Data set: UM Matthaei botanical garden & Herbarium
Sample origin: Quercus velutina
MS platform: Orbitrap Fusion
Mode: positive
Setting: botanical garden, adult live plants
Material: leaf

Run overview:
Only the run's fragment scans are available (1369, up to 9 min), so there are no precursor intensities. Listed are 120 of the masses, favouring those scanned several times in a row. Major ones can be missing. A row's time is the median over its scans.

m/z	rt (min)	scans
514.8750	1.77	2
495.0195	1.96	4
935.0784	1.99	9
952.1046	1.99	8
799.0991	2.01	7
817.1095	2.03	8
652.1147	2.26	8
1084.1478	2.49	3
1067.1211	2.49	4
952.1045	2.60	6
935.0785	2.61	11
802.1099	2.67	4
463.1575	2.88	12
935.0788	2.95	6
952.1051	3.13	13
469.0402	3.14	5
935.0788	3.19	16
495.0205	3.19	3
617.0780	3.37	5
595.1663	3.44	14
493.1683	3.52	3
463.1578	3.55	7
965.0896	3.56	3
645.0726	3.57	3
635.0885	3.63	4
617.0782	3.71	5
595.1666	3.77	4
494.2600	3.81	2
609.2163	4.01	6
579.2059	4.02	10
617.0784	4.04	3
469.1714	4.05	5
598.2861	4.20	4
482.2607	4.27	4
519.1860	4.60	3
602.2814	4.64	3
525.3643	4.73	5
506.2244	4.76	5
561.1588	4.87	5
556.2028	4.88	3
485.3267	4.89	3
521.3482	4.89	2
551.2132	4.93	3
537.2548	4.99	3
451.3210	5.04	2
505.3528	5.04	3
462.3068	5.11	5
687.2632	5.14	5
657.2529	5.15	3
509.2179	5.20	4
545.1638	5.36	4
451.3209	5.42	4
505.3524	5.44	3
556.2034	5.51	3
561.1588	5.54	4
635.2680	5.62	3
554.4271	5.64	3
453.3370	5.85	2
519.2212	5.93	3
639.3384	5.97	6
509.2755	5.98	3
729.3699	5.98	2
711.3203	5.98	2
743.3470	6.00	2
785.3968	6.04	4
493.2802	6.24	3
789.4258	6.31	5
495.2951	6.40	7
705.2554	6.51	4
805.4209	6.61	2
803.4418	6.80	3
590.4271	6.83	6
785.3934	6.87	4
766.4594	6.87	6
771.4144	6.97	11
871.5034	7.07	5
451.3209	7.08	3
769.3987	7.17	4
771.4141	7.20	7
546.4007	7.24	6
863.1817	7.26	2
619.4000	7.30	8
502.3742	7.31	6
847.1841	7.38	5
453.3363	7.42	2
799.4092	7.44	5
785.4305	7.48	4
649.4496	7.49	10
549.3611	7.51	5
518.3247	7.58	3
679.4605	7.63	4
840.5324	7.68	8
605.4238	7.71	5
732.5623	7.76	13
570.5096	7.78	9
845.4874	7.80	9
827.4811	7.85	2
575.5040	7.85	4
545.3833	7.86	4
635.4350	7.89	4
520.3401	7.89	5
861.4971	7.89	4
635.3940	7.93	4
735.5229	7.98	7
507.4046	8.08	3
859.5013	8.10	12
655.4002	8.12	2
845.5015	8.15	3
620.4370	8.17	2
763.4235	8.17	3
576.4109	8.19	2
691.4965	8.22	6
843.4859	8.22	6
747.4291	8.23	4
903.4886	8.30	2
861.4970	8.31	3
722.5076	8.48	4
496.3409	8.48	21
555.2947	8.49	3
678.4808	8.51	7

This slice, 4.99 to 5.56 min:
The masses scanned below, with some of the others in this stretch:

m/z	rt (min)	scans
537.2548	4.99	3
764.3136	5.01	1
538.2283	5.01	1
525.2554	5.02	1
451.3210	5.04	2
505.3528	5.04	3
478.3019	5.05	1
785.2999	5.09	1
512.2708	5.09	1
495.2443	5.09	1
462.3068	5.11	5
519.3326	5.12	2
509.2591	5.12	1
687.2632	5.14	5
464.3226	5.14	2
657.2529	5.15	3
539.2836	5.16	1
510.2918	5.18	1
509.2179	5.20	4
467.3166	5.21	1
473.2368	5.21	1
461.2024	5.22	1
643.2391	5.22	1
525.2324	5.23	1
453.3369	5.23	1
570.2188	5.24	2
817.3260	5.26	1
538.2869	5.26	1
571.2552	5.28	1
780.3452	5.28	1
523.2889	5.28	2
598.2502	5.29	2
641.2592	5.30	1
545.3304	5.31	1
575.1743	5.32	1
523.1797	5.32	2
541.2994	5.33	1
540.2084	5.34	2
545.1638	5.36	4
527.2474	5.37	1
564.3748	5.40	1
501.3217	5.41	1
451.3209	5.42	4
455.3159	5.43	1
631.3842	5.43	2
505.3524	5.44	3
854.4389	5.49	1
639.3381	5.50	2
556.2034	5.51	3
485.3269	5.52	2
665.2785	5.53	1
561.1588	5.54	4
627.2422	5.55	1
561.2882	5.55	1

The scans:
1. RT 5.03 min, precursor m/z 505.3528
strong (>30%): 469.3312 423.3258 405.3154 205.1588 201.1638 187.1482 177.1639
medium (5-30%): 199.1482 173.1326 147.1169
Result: C30H49O6+; most likely C30H48O6 as [M+H]+. No structure assigned. (p = 0.99). Class: Prenol lipids.
Peak assignments: m/z 469.3312 C30H45O4+ (2 H2O lost); m/z 423.3258 C29H43O2+; m/z 405.3154 C29H41O+; m/z 205.1588 C14H21O+; m/z 201.1638 C15H21+; m/z 199.1482 C15H19+; m/z 187.1482 C14H19+; m/z 177.1639 C13H21+; m/z 173.1326 C13H17+; m/z 147.1169 C11H15+
Candidates for C30H48O6 [M+H]+, with the chance of each: 0.15 Myrianthic acid, CC1CCC2(C(=O)O)CCC3(C)C(=CCC4C5(C)CC(O)C(O)C(C)(CO)C5CCC43C)C2C1(C)O; 0.10 Arjungenin, CC1(C)CCC2(C(=O)O)CCC3(C)C(=CCC4C5(C)CC(O)C(O)C(C)(CO)C5CCC43C)C2C1O; 0.04 1,2,3,19-Tetrahydroxyurs-12-en-28-oic acid, CC1CCC2(C(=O)O)CCC3(C)C(=CCC4C5(C)C(O)C(O)C(O)C(C)(C)C5CCC43C)C2C1(C)O; 0.71 none of these

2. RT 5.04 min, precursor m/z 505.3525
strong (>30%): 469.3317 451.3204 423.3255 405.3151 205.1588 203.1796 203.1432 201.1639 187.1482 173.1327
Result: C30H49O6+; most likely C30H48O6 as [M+H]+. No structure assigned. (p = 0.98). Class: Prenol lipids.
Peak assignments: m/z 469.3317 C30H45O4+ (2 H2O lost); m/z 451.3204 C30H43O3+ (3 H2O lost); m/z 423.3255 C29H43O2+; m/z 405.3151 C29H41O+; m/z 205.1588 C14H21O+; m/z 203.1796 C15H23+; m/z 203.1432 C14H19O+; m/z 201.1639 C15H21+; m/z 187.1482 C14H19+; m/z 173.1327 C13H17+
Candidates for C30H48O6 [M+H]+, with the chance of each: 0.15 Myrianthic acid, CC1CCC2(C(=O)O)CCC3(C)C(=CCC4C5(C)CC(O)C(O)C(C)(CO)C5CCC43C)C2C1(C)O; 0.10 Arjungenin, CC1(C)CCC2(C(=O)O)CCC3(C)C(=CCC4C5(C)CC(O)C(O)C(C)(CO)C5CCC43C)C2C1O; 0.04 1,2,3,19-Tetrahydroxyurs-12-en-28-oic acid, CC1CCC2(C(=O)O)CCC3(C)C(=CCC4C5(C)C(O)C(O)C(O)C(C)(C)C5CCC43C)C2C1(C)O; 0.71 none of these

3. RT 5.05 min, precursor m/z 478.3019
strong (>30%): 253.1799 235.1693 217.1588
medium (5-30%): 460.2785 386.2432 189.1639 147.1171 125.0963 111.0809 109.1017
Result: C23H44NO9+; most likely C23H40O9 as [M+NH4]+. No structure assigned. This scan alone may not settle the call. (p = 0.83).
Peak assignments: m/z 253.1799 C15H25O3+; m/z 235.1693 C15H23O2+; m/z 217.1588 C15H21O+; m/z 189.1639 C14H21+; m/z 147.1171 C11H15+; m/z 125.0963 C8H13O+; m/z 111.0809 C7H11O+; m/z 109.1017 C8H13+

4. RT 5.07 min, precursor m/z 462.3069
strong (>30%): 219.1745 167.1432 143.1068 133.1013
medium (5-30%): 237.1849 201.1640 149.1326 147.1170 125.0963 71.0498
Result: C23H44NO8+; most likely C23H40O8 as [M+NH4]+. No structure assigned. (p = 0.81).
Peak assignments: m/z 237.1849 C15H25O2+; m/z 219.1745 C15H23O+; m/z 201.1640 C15H21+; m/z 167.1432 C11H19O+; m/z 149.1326 C11H17+; m/z 147.1170 C11H15+; m/z 143.1068 C8H15O2+; m/z 133.1013 C10H13+; m/z 125.0963 C8H13O+; m/z 71.0498 C4H7O+

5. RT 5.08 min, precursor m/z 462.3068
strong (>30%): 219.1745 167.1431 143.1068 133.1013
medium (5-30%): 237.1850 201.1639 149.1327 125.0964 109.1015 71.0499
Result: C23H44NO8+; most likely C23H40O8 as [M+NH4]+. No structure assigned. (p = 0.81).
Peak assignments: m/z 237.1850 C15H25O2+; m/z 219.1745 C15H23O+; m/z 201.1639 C15H21+; m/z 167.1431 C11H19O+; m/z 149.1327 C11H17+; m/z 143.1068 C8H15O2+; m/z 133.1013 C10H13+; m/z 125.0964 C8H13O+; m/z 109.1015 C8H13+; m/z 71.0499 C4H7O+

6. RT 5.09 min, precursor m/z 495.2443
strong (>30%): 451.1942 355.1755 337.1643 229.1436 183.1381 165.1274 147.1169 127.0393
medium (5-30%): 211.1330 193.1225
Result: C22H39O12+; most likely C22H38O12 as [M+H]+. No structure assigned. (p = 0.84).
Peak assignments: m/z 229.1436 C12H21O4+; m/z 211.1330 C12H19O3+; m/z 193.1225 C12H17O2+; m/z 183.1381 C11H19O2+; m/z 165.1274 C11H17O+; m/z 147.1169 C11H15+; m/z 127.0393 C6H7O3+

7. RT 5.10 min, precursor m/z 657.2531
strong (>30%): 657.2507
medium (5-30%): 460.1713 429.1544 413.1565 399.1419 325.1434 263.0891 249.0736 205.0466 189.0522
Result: C32H42NaO13+; most likely C32H42O13 as [M+Na]+. No structure assigned. This scan alone may not settle the call. (p = 0.82).
Peak assignments: m/z 657.2507 C32H42NaO13+ precursor; m/z 413.1565 C21H26NaO7+; m/z 399.1419 C20H24NaO7+; m/z 325.1434 C20H21O4+; m/z 263.0891 C12H16NaO5+; m/z 249.0736 C11H14NaO5+; m/z 205.0466 C9H10NaO4+; m/z 189.0522 C9H10NaO3+
Candidates for C32H42O13 [M+Na]+, with the chance of each: 0.10 COc1cc(C(O)C(CO)Oc2c(OC)cc(C(O)C(CO)Oc3c(OC)cc(CCCO)cc3OC)cc2OC)ccc1O (in silico); 0.90 none of these

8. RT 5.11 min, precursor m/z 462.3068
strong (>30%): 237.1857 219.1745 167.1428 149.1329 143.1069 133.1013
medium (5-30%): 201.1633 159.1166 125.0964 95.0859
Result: C23H44NO8+; most likely C23H40O8 as [M+NH4]+. No structure assigned. (p = 0.80).
Peak assignments: m/z 237.1857 C15H25O2+; m/z 219.1745 C15H23O+; m/z 201.1633 C15H21+; m/z 167.1428 C11H19O+; m/z 159.1166 C12H15+; m/z 149.1329 C11H17+; m/z 143.1069 C8H15O2+; m/z 133.1013 C10H13+; m/z 125.0964 C8H13O+; m/z 95.0859 C7H11+

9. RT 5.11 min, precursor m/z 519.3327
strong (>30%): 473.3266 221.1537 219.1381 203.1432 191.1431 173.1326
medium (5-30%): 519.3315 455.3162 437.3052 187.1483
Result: Tentatively CC1(C)CCC2(C(=O)O)CCC3(C)C(=CCC4C5(C)CC(O)C(O)C(C)(C(=O)O)C5CCC43C)C2C1O or a related isomer (C30H46O7, [M+H]+). (p = 0.55).
Peak assignments: m/z 519.3315 C30H47O7+ precursor; m/z 473.3266 C29H45O5+ (CH2O2 lost); m/z 455.3162 C29H43O4+ (CH2O2 + H2O lost); m/z 437.3052 C29H41O3+; m/z 221.1537 C14H21O2+; m/z 219.1381 C14H19O2+; m/z 203.1432 C14H19O+; m/z 191.1431 C13H19O+; m/z 187.1483 C14H19+; m/z 173.1326 C13H17+

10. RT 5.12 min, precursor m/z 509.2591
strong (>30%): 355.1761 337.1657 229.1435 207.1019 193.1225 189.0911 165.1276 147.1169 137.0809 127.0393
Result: Tentative composition C24H37N4O8+. (p = 0.60).
Peak assignments: m/z 355.1761 C18H27O7+; m/z 337.1657 C18H25O6+; m/z 229.1435 C12H21O4+; m/z 207.1019 C12H15O3+; m/z 193.1225 C12H17O2+; m/z 189.0911 C12H13O2+; m/z 165.1276 C11H17O+; m/z 147.1169 C11H15+; m/z 137.0809 C5H13O4+; m/z 127.0393 C6H7O3+

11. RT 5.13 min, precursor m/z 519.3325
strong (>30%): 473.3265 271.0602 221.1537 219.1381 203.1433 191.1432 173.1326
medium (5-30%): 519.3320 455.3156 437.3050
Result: Tentatively CC1(C)CCC2(C(=O)O)CCC3(C)C(=CCC4C5(C)CC(O)C(O)C(C)(C(=O)O)C5CCC43C)C2C1O or a related isomer (C30H46O7, [M+H]+). (p = 0.54).
Peak assignments: m/z 519.3320 C30H47O7+ precursor; m/z 473.3265 C29H45O5+ (CH2O2 lost); m/z 455.3156 C29H43O4+ (CH2O2 + H2O lost); m/z 437.3050 C29H41O3+; m/z 271.0602 C15H11O5+; m/z 221.1537 C14H21O2+; m/z 219.1381 C14H19O2+; m/z 203.1433 C14H19O+; m/z 191.1432 C13H19O+; m/z 173.1326 C13H17+

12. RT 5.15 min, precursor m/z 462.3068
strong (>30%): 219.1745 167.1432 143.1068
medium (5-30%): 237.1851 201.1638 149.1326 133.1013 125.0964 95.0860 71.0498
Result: C23H44NO8+; most likely C23H40O8 as [M+NH4]+. No structure assigned. (p = 0.81).
Peak assignments: m/z 237.1851 C15H25O2+; m/z 219.1745 C15H23O+; m/z 201.1638 C15H21+; m/z 167.1432 C11H19O+; m/z 149.1326 C11H17+; m/z 143.1068 C8H15O2+; m/z 133.1013 C10H13+; m/z 125.0964 C8H13O+; m/z 95.0860 C7H11+; m/z 71.0498 C4H7O+

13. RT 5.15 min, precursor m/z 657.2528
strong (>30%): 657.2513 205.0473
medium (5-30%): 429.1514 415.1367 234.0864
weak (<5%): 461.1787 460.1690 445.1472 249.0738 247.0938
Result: C32H42NaO13+; most likely C32H42O13 as [M+Na]+. No structure assigned. (p = 0.88).
Peak assignments: m/z 657.2513 C32H42NaO13+ precursor; m/z 461.1787 C22H30NaO9+; m/z 445.1472 C21H26NaO9+; m/z 429.1514 C21H26NaO8+; m/z 415.1367 C20H24NaO8+; m/z 249.0738 C11H14NaO5+; m/z 247.0938 C12H16NaO4+; m/z 234.0864 C11H15NaO4+•; m/z 205.0473 C9H10NaO4+
Candidates for C32H42O13 [M+Na]+, with the chance of each: 0.13 COc1cc(C(O)C(CO)Oc2c(OC)cc(C(O)C(CO)Oc3c(OC)cc(CCCO)cc3OC)cc2OC)ccc1O (in silico); 0.87 none of these

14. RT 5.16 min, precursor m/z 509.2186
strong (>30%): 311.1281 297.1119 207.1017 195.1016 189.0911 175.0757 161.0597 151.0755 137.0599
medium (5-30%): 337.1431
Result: C29H33O8+; most likely C29H32O8 as [M+H]+. No structure assigned. (p = 0.85).
Peak assignments: m/z 337.1431 C21H21O4+; m/z 311.1281 C19H19O4+; m/z 297.1119 C18H17O4+; m/z 207.1017 C12H15O3+; m/z 195.1016 C11H15O3+; m/z 189.0911 C12H13O2+; m/z 175.0757 C11H11O2+; m/z 161.0597 C10H9O2+; m/z 151.0755 C9H11O2+; m/z 137.0599 C8H9O2+

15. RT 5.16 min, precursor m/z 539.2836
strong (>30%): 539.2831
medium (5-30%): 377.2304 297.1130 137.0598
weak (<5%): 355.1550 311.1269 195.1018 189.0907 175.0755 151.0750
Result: The ion is C26H44NaO10+. This scan alone may not settle the call. (p = 0.95).
Peak assignments: m/z 539.2831 C26H44NaO10+ precursor; m/z 377.2304 C20H34NaO5+; m/z 195.1018 C11H15O3+; m/z 189.0907 C12H13O2+; m/z 175.0755 C11H11O2+; m/z 151.0750 C9H11O2+; m/z 137.0598 C8H9O2+

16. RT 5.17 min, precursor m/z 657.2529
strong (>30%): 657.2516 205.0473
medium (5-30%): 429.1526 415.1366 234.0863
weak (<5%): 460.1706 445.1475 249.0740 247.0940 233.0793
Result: C32H42NaO13+; most likely C32H42O13 as [M+Na]+. No structure assigned. (p = 0.88).
Peak assignments: m/z 657.2516 C32H42NaO13+ precursor; m/z 445.1475 C21H26NaO9+; m/z 429.1526 C21H26NaO8+; m/z 415.1366 C20H24NaO8+; m/z 249.0740 C11H14NaO5+; m/z 247.0940 C12H16NaO4+; m/z 234.0863 C11H15NaO4+•; m/z 233.0793 C11H14NaO4+; m/z 205.0473 C9H10NaO4+
Candidates for C32H42O13 [M+Na]+, with the chance of each: 0.13 COc1cc(C(O)C(CO)Oc2c(OC)cc(C(O)C(CO)Oc3c(OC)cc(CCCO)cc3OC)cc2OC)ccc1O (in silico); 0.87 none of these

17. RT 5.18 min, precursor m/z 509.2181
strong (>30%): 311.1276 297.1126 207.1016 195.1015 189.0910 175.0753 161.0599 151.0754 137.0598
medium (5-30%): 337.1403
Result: C29H33O8+; most likely C29H32O8 as [M+H]+. No structure assigned. (p = 0.84).
Peak assignments: m/z 311.1276 C19H19O4+; m/z 297.1126 C18H17O4+; m/z 207.1016 C12H15O3+; m/z 195.1015 C11H15O3+; m/z 189.0910 C12H13O2+; m/z 175.0753 C11H11O2+; m/z 161.0599 C10H9O2+; m/z 151.0754 C9H11O2+; m/z 137.0598 C8H9O2+

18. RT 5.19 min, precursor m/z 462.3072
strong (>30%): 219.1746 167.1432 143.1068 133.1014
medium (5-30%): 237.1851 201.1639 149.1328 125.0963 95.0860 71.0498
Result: C23H44NO8+; most likely C23H40O8 as [M+NH4]+. No structure assigned. (p = 0.81).
Peak assignments: m/z 237.1851 C15H25O2+; m/z 219.1746 C15H23O+; m/z 201.1639 C15H21+; m/z 167.1432 C11H19O+; m/z 149.1328 C11H17+; m/z 143.1068 C8H15O2+; m/z 133.1014 C10H13+; m/z 125.0963 C8H13O+; m/z 95.0860 C7H11+; m/z 71.0498 C4H7O+

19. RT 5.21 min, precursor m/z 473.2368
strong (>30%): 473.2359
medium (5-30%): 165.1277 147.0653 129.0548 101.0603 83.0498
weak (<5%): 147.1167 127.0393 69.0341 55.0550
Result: Tentative formulas, best first: C23H37O10+, score 0.86. Under C23H37O10+: assigned product ions: 165.1277 C11H17O+, 147.1167 C11H15+, 147.0653 C6H11O4+, 129.0548 C6H9O3+, 127.0393 C6H7O3+, 101.0603 C5H9O2+, 83.0498 C5H7O+, 69.0341 C4H5O+, 55.0550 C4H7+.

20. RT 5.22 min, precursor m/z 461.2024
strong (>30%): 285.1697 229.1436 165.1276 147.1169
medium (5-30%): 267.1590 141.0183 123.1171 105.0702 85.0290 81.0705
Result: Tentative composition C21H33O11+. (p = 0.78).
Peak assignments: m/z 285.1697 C15H25O5+; m/z 267.1590 C15H23O4+; m/z 229.1436 C12H21O4+; m/z 165.1276 C11H17O+; m/z 147.1169 C11H15+; m/z 141.0183 C6H5O4+; m/z 123.1171 C9H15+; m/z 105.0702 C8H9+; m/z 85.0290 C4H5O2+; m/z 81.0705 C6H9+

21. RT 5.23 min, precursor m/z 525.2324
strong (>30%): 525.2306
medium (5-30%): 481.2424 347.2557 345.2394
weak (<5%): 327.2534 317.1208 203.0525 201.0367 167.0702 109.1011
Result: Tentative composition C24H38NaO11+. This scan alone may not settle the call. (p = 0.73).
Peak assignments: m/z 525.2306 C24H38NaO11+ precursor; m/z 481.2424 C23H38NaO9+ (CO2 lost); m/z 347.2557 C20H36NaO3+; m/z 345.2394 C20H34NaO3+; m/z 327.2534 C19H35O4+; m/z 317.1208 C12H22NaO8+; m/z 203.0525 C6H12NaO6+; m/z 201.0367 C6H10NaO6+; m/z 167.0702 C9H11O3+; m/z 109.1011 C8H13+

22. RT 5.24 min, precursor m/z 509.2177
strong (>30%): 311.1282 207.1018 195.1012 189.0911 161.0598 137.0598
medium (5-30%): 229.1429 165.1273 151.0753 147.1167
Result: C29H33O8+; most likely C29H32O8 as [M+H]+. No structure assigned. (p = 0.81).
Peak assignments: m/z 311.1282 C19H19O4+; m/z 229.1429 C12H21O4+; m/z 207.1018 C12H15O3+; m/z 195.1012 C11H15O3+; m/z 189.0911 C12H13O2+; m/z 165.1273 C11H17O+; m/z 161.0598 C10H9O2+; m/z 151.0753 C9H11O2+; m/z 147.1167 C11H15+; m/z 137.0598 C8H9O2+

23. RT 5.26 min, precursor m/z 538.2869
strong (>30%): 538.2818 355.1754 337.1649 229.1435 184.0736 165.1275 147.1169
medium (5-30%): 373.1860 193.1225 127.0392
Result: Low-mass fragments fit 147.1169 C11H15+, 127.0392 C6H7O3+.

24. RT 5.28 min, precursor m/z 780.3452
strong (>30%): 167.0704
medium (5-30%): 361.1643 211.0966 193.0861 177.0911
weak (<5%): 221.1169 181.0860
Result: C38H54NO16+; most likely C38H50O16 as [M+NH4]+. No structure assigned. (p = 0.83).
Peak assignments: m/z 361.1643 C20H25O6+; m/z 211.0966 C11H15O4+; m/z 193.0861 C11H13O3+; m/z 177.0911 C11H13O2+; m/z 167.0704 C9H11O3+

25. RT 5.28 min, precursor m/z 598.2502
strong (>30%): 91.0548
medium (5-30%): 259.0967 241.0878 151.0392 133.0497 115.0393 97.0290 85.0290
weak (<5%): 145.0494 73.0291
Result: C28H40NO13+; most likely C28H36O13 as [M+NH4]+. No structure assigned. (p = 0.85).
Peak assignments: m/z 259.0967 C15H15O4+; m/z 151.0392 C8H7O3+; m/z 145.0494 C6H9O4+; m/z 133.0497 C5H9O4+; m/z 115.0393 C5H7O3+; m/z 97.0290 C5H5O2+; m/z 91.0548 C7H7+; m/z 85.0290 C4H5O2+; m/z 73.0291 C3H5O2+

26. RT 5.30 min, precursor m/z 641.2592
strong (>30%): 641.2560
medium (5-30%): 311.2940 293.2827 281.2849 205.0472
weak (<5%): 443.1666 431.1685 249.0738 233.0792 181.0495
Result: Not annotated.

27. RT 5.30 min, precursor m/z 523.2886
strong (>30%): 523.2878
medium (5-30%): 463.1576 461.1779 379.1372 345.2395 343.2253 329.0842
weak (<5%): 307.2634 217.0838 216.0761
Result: Tentative composition C26H44NaO9+. (p = 0.63).
Peak assignments: m/z 523.2878 C26H44NaO9+ precursor; m/z 379.1372 C17H24NaO8+; m/z 345.2395 C20H34NaO3+; m/z 343.2253 C20H32NaO3+; m/z 329.0842 C12H18NaO9+; m/z 307.2634 C20H35O2+; m/z 217.0838 C11H14NaO3+; m/z 216.0761 C11H13NaO3+•

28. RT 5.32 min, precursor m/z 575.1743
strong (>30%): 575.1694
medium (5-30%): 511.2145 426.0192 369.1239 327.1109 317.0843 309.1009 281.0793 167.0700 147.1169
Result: Low-mass fragments fit 147.1169 C11H15+.

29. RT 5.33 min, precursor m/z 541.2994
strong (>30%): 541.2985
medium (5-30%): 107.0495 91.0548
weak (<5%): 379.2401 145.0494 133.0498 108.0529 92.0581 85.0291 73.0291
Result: Low-mass fragments fit 107.0495 C7H7O+, 91.0548 C7H7+, 85.0291 C4H5O2+, 73.0291 C3H5O2+. Often a marker: 91.0548 (benzyl or tropylium); isomers are possible.

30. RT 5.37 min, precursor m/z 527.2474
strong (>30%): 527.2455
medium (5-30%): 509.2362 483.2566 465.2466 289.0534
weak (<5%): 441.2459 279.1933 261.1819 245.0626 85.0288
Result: C24H40NaO11+; most likely C24H40O11 as [M+Na]+. No structure assigned. (p = 0.73).
Peak assignments: m/z 527.2455 C24H40NaO11+ precursor; m/z 509.2362 C24H38NaO10+ (H2O lost); m/z 483.2566 C23H40NaO9+ (CO2 lost); m/z 465.2466 C23H38NaO8+ (CH2O3 lost); m/z 441.2459 C21H38NaO8+ (C3H2O3 lost); m/z 289.0534 C9H14NaO9+; m/z 279.1933 C15H28NaO3+; m/z 261.1819 C15H26NaO2+; m/z 245.0626 C8H14NaO7+; m/z 85.0288 C4H5O2+

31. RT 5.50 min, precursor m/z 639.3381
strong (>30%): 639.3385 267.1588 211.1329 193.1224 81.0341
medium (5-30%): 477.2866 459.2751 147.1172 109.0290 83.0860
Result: Tentative composition C33H51O12+. This ion alone may not settle the call. (p = 0.58).
Peak assignments: m/z 639.3385 C33H51O12+ precursor; m/z 477.2866 C27H41O7+; m/z 459.2751 C27H39O6+; m/z 267.1588 C15H23O4+; m/z 211.1329 C12H19O3+; m/z 193.1224 C12H17O2+; m/z 147.1172 C11H15+; m/z 109.0290 C6H5O2+; m/z 83.0860 C6H11+; m/z 81.0341 C5H5O+

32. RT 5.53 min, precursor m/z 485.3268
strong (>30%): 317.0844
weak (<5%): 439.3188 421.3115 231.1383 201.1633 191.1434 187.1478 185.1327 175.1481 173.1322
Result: Tentative composition C30H45O5+.

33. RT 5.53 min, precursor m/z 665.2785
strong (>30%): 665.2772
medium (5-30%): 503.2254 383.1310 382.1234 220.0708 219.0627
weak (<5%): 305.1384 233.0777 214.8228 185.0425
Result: Tentative composition C31H46NaO14+. (p = 0.71).
Peak assignments: m/z 665.2772 C31H46NaO14+ precursor; m/z 503.2254 C25H36NaO9+; m/z 383.1310 C16H24NaO9+; m/z 382.1234 C16H23NaO9+•; m/z 305.1384 C17H21O5+; m/z 233.0777 C11H14NaO4+; m/z 220.0708 C10H13NaO4+•; m/z 219.0627 C10H12NaO4+; m/z 185.0425 C6H10NaO5+

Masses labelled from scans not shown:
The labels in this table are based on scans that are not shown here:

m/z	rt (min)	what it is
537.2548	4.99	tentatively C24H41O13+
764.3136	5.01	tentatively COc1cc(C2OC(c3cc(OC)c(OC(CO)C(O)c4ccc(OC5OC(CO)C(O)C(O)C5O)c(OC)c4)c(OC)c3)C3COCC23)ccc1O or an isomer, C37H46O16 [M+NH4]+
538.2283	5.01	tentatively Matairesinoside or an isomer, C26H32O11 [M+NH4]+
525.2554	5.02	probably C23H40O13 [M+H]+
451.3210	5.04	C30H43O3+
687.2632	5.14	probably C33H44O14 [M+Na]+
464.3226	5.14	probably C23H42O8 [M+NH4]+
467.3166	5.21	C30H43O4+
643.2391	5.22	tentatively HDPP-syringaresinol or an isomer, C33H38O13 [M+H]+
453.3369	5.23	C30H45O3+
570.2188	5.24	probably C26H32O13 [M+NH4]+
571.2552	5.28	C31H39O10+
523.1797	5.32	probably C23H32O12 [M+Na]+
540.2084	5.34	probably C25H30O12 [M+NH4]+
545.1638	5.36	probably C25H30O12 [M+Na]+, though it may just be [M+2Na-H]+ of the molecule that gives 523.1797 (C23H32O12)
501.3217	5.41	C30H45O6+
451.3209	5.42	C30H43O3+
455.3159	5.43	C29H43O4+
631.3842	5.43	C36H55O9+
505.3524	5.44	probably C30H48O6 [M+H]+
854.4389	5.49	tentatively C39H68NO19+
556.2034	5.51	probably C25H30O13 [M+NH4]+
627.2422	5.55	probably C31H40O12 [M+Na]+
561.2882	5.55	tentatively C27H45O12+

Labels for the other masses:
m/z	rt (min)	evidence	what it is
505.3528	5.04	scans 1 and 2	probably C30H48O6 [M+H]+
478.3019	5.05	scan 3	probably C23H40O9 [M+NH4]+
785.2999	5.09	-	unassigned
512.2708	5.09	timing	probably [M+NH4]+ of the molecule that gives 495.2443 (C22H38O12)
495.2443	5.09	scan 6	probably C22H38O12 [M+H]+
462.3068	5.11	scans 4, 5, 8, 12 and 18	probably C23H40O8 [M+NH4]+
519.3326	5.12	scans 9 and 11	tentatively CC1(C)CCC2(C(=O)O)CCC3(C)C(=CCC4C5(C)CC(O)C(O)C(C)(C(=O)O)C5CCC43C)C2C1O or an isomer, C30H46O7 [M+H]+
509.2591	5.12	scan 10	tentatively C24H37N4O8+
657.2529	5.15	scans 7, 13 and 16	probably C32H42O13 [M+Na]+
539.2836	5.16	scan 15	probably C26H44NaO10+
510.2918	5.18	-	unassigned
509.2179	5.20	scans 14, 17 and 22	probably C29H32O8 [M+H]+
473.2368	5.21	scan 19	unassigned
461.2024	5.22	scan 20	tentatively C21H33O11+
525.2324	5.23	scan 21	tentatively C24H38NaO11+
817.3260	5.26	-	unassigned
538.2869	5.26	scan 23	unassigned
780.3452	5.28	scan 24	probably C38H50O16 [M+NH4]+
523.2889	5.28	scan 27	tentatively C26H44NaO9+
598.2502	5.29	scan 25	probably C28H36O13 [M+NH4]+
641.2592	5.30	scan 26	unassigned
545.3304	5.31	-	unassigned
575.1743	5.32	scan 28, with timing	probably [M+Na]+ of the molecule that gives 570.2188 (C26H32O13)
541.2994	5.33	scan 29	unassigned
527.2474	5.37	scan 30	probably C24H40O11 [M+Na]+
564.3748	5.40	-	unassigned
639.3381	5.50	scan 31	tentatively C33H51O12+
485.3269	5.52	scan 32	tentatively C30H45O5+
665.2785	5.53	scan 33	tentatively C31H46NaO14+
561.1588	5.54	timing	probably [M+Na]+ of the molecule that gives 556.2034 (C25H30O13)

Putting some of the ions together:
- At 5.09 min, 2 masses probably come from one molecule, C22H38O12: 495.2443 [M+H]+ and 512.2708 [M+NH4]+.
- At 5.24 min, 2 masses probably come from one molecule, C26H32O13: 570.2188 [M+NH4]+ and 575.1743 [M+Na]+.
- At 5.51 min, 2 masses probably come from one molecule, C25H30O13: 556.2034 [M+NH4]+ and 561.1588 [M+Na]+.